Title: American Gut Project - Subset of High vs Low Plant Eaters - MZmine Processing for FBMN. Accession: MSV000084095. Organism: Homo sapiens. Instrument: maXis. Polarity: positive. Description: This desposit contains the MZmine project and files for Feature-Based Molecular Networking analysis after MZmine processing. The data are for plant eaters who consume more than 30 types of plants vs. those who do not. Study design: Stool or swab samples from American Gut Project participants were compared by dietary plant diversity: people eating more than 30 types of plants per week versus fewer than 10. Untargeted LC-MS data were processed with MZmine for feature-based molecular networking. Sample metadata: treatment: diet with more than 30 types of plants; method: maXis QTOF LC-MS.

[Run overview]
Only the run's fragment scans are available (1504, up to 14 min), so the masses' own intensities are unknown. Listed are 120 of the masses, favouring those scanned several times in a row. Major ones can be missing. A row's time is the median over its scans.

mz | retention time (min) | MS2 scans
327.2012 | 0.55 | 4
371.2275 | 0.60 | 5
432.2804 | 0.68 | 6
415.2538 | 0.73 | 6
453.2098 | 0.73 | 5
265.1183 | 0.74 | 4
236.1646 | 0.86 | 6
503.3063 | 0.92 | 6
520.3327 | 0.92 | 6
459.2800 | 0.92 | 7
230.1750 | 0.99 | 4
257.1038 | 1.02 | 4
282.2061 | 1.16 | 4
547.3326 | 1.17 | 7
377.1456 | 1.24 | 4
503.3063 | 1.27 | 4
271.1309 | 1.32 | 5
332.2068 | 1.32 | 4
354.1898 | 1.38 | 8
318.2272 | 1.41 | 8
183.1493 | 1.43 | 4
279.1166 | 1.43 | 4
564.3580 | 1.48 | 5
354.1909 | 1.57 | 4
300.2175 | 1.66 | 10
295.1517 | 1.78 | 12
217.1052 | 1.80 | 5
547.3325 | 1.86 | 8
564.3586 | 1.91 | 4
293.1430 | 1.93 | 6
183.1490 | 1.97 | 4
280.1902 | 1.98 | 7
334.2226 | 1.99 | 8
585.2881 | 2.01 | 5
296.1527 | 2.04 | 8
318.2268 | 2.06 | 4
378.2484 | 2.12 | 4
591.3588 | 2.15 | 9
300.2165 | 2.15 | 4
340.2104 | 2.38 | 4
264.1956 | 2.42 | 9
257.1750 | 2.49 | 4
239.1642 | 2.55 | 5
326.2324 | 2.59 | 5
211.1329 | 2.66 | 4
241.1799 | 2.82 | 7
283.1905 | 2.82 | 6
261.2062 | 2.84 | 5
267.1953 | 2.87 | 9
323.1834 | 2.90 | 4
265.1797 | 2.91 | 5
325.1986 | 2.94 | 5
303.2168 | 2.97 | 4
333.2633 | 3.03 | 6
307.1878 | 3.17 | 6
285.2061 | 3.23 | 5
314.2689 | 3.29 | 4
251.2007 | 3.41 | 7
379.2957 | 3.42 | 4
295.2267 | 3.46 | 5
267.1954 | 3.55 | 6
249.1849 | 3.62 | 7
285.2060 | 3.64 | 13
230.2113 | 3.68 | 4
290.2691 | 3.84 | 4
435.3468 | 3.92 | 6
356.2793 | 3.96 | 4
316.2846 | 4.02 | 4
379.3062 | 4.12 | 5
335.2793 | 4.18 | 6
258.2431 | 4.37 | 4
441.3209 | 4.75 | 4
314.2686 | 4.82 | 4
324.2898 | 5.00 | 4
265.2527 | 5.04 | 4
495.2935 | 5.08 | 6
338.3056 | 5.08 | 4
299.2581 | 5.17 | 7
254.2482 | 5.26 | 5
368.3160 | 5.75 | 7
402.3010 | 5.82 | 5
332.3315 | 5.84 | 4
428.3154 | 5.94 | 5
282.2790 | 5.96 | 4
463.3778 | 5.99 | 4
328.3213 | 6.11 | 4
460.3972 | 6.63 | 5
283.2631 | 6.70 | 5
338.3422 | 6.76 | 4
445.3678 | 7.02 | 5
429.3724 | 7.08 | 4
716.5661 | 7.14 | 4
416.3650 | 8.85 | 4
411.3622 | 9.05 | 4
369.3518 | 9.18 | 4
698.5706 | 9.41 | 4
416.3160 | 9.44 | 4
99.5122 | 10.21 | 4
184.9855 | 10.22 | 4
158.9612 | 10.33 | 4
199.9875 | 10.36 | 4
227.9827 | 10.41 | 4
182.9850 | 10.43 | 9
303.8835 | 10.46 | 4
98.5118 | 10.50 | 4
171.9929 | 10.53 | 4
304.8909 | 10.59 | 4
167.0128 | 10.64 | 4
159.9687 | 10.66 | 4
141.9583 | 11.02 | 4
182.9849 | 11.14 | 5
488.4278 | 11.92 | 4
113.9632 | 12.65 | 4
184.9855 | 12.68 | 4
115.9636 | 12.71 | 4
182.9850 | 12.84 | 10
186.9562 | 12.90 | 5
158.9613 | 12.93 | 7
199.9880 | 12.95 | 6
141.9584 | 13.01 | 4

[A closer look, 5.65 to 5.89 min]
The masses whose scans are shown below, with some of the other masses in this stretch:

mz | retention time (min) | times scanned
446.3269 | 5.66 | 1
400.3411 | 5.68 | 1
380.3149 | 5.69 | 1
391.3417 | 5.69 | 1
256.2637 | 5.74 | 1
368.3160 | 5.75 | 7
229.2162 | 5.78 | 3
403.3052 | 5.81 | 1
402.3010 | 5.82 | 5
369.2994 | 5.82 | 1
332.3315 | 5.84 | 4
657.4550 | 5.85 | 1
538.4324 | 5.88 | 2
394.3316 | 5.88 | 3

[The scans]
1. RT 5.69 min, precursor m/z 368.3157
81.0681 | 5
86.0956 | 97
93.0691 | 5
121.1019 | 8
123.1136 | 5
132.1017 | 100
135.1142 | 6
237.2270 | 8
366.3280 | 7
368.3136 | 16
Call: Tentative formulas, best first: C22H42NO3+, score 0.77. If right, neutral C22H41NO3, [M+H]+. Assuming C22H42NO3+: assigned product ions: 132.1017 C6H14NO2+, 93.0691 C7H9+, 86.0956 C5H12N+.

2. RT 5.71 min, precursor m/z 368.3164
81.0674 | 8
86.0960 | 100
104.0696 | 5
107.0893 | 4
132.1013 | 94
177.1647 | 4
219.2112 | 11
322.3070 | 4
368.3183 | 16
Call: Lipid FA 16:1 amide of leucine (C22H41NO3, [M+H]+); chains and positions are not fixed.
Peak assignments: 368.3183 C22H42NO3+ precursor | 219.2112 C16H27+ | 132.1013 C6H14NO2+ | 104.0696 C4H10NO2+ | 86.0960 C5H12N+

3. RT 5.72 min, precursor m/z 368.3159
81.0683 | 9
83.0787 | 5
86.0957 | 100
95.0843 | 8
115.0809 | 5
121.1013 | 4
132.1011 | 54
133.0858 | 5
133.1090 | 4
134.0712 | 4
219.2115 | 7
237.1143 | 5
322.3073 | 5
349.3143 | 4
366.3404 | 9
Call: Ion formula probably C22H42NO3+. This spectrum alone may not be enough to confirm it.
Peak assignments: 132.1011 C6H14NO2+ | 121.1013 C9H13+ | 86.0957 C5H12N+

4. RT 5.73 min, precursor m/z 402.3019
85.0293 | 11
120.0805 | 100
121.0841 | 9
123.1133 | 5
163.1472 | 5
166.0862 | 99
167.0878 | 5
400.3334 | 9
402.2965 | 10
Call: Tentative: FA 16:1 amide of phenylalanine (C25H39NO3, [M+H]+).
Peak assignments: 402.2965 C25H40NO3+ precursor | 166.0862 C9H12NO2+ | 120.0805 C8H10N+

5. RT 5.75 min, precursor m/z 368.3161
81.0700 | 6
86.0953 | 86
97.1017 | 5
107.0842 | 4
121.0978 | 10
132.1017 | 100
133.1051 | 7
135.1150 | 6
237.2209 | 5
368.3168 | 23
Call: FA 16:1 amide of leucine, C22H41NO3, [M+H]+ (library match). The chain is known only by its carbons and double bonds.
Peak assignments: 368.3168 C22H42NO3+ precursor | 237.2209 C16H29O+ | 132.1017 C6H14NO2+ | 97.1017 C7H13+ | 86.0953 C5H12N+ | 81.0700 C6H9+

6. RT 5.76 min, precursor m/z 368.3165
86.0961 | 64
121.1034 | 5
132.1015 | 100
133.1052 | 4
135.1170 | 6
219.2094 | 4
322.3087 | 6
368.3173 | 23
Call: Lipid FA 16:1 amide of leucine (C22H41NO3, [M+H]+); chains and positions are not fixed.
Peak assignments: 368.3173 C22H42NO3+ precursor | 322.3087 C21H40NO+ | 219.2094 C16H27+ | 135.1170 C10H15+ | 132.1015 C6H14NO2+ | 86.0961 C5H12N+

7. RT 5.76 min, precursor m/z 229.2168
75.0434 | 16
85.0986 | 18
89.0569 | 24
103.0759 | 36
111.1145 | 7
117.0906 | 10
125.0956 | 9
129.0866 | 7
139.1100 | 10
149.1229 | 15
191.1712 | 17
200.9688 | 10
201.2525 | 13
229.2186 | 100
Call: By mass alone: 117.0906 C6H13O2+, 75.0434 C3H7O2+.

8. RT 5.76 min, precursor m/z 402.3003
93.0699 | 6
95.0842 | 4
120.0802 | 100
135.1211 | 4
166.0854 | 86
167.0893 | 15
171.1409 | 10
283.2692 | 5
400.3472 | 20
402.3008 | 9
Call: Tentative formulas, best first: C25H40NO3+, score 0.59. If right, neutral C25H39NO3, [M+H]+. Assuming C25H40NO3+: fragment formulas: 166.0854 C9H12NO2+, 120.0802 C8H10N+, 93.0699 C7H9+. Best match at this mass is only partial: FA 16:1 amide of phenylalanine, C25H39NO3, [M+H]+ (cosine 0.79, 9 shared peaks).

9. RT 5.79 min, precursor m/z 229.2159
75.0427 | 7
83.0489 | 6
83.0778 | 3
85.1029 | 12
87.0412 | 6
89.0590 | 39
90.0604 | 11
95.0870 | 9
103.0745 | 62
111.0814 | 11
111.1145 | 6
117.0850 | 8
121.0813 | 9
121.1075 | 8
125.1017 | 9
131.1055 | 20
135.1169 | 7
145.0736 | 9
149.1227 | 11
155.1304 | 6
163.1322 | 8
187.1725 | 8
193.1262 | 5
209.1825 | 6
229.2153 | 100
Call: Ion C14H29O2+, likely [M+H]+ of C14H28O2; structure open.

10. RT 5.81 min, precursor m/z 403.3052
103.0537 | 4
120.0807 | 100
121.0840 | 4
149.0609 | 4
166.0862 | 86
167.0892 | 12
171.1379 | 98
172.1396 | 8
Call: By mass alone: 171.1379 C10H19O2+, 166.0862 C9H12NO2+, 120.0807 C8H10N+.

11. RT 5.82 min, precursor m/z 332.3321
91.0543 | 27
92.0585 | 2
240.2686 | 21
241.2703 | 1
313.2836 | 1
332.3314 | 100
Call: Tentative formulas, best first: C23H42N+, score 0.55. Assuming C23H42N+: assigned ions: 240.2686 C16H34N+, 91.0543 C7H7+.

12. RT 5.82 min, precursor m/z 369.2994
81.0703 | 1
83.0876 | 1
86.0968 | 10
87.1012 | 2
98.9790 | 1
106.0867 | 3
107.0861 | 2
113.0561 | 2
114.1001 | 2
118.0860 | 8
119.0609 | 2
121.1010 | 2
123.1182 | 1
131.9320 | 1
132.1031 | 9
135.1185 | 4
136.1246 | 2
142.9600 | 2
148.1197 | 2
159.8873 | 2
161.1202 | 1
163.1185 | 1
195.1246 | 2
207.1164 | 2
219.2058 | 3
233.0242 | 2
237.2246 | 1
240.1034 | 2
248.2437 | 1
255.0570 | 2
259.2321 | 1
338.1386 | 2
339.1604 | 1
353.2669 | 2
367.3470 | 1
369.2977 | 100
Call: By mass alone: 121.1010 C9H13+, 118.0860 C5H12NO2+, 106.0867 C4H12NO2+, 86.0968 C5H12N+, 81.0703 C6H9+.

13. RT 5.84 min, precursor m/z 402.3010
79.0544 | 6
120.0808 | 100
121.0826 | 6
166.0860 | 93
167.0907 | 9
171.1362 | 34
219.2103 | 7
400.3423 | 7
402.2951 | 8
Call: A weak lead: FA 16:1 amide of phenylalanine, C25H39NO3, [M+H]+.
Peak assignments: 402.2951 C25H40NO3+ precursor | 219.2103 C16H27+ | 166.0860 C9H12NO2+ | 120.0808 C8H10N+ | 79.0544 C6H7+

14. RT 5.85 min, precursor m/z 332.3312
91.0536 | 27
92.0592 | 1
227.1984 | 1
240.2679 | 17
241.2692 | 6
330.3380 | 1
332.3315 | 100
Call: [M]+ of C23H42N; a weak lead is Benzyl-dimethyl-tetradecylammonium, CCCCCCCCCCCCCC[N+](C)(C)Cc1ccccc1 or something close to it. This spectrum alone may not be enough to confirm it.
Peak assignments: 332.3315 C23H42N+ precursor | 240.2679 C16H34N+ | 91.0536 C7H7+

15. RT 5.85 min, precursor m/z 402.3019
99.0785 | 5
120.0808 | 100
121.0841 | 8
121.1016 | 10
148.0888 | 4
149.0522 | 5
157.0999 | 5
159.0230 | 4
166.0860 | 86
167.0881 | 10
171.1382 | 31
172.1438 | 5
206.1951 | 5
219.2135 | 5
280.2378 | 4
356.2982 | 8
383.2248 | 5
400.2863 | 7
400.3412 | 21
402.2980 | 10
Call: A weak lead: FA 16:1 amide of phenylalanine, C25H39NO3, [M+H]+. This scan alone may not settle the call.
Peak assignments: 402.2980 C25H40NO3+ precursor | 171.1382 C10H19O2+ | 166.0860 C9H12NO2+ | 157.0999 C12H13+ | 121.1016 C9H13+ | 120.0808 C8H10N+

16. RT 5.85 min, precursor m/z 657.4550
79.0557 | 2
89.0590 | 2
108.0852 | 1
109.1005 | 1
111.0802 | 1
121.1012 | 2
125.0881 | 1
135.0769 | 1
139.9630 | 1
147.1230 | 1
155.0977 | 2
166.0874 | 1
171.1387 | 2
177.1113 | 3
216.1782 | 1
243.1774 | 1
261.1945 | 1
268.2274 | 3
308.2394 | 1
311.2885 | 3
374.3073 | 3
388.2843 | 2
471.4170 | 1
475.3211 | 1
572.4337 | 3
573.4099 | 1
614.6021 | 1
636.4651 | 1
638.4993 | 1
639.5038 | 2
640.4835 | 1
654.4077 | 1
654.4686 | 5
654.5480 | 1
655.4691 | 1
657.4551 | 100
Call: By mass alone: 147.1230 C5H15N4O+, 121.1012 C9H13+, 111.0802 C7H11O+, 109.1005 C8H13+, 89.0590 C4H9O2+.

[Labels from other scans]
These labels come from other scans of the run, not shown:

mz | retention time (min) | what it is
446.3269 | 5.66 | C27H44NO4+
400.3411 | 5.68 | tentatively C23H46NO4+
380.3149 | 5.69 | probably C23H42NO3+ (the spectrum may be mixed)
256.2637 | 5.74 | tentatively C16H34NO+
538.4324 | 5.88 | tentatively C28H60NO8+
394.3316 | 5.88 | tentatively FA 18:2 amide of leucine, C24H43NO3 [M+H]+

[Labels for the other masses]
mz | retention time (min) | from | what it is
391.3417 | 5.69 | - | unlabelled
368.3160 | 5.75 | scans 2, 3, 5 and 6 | FA 16:1 amide of leucine, C22H41NO3 [M+H]+
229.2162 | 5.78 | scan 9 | probably C14H28O2 [M+H]+
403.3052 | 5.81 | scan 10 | unlabelled
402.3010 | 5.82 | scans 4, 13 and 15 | tentatively FA 16:1 amide of phenylalanine or an isomer, C25H39NO3 [M+H]+
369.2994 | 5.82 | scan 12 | unlabelled
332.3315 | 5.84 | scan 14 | tentatively Benzyl-dimethyl-tetradecylammonium or an isomer, C23H42N [M]+, usually a lab contaminant
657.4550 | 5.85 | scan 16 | unlabelled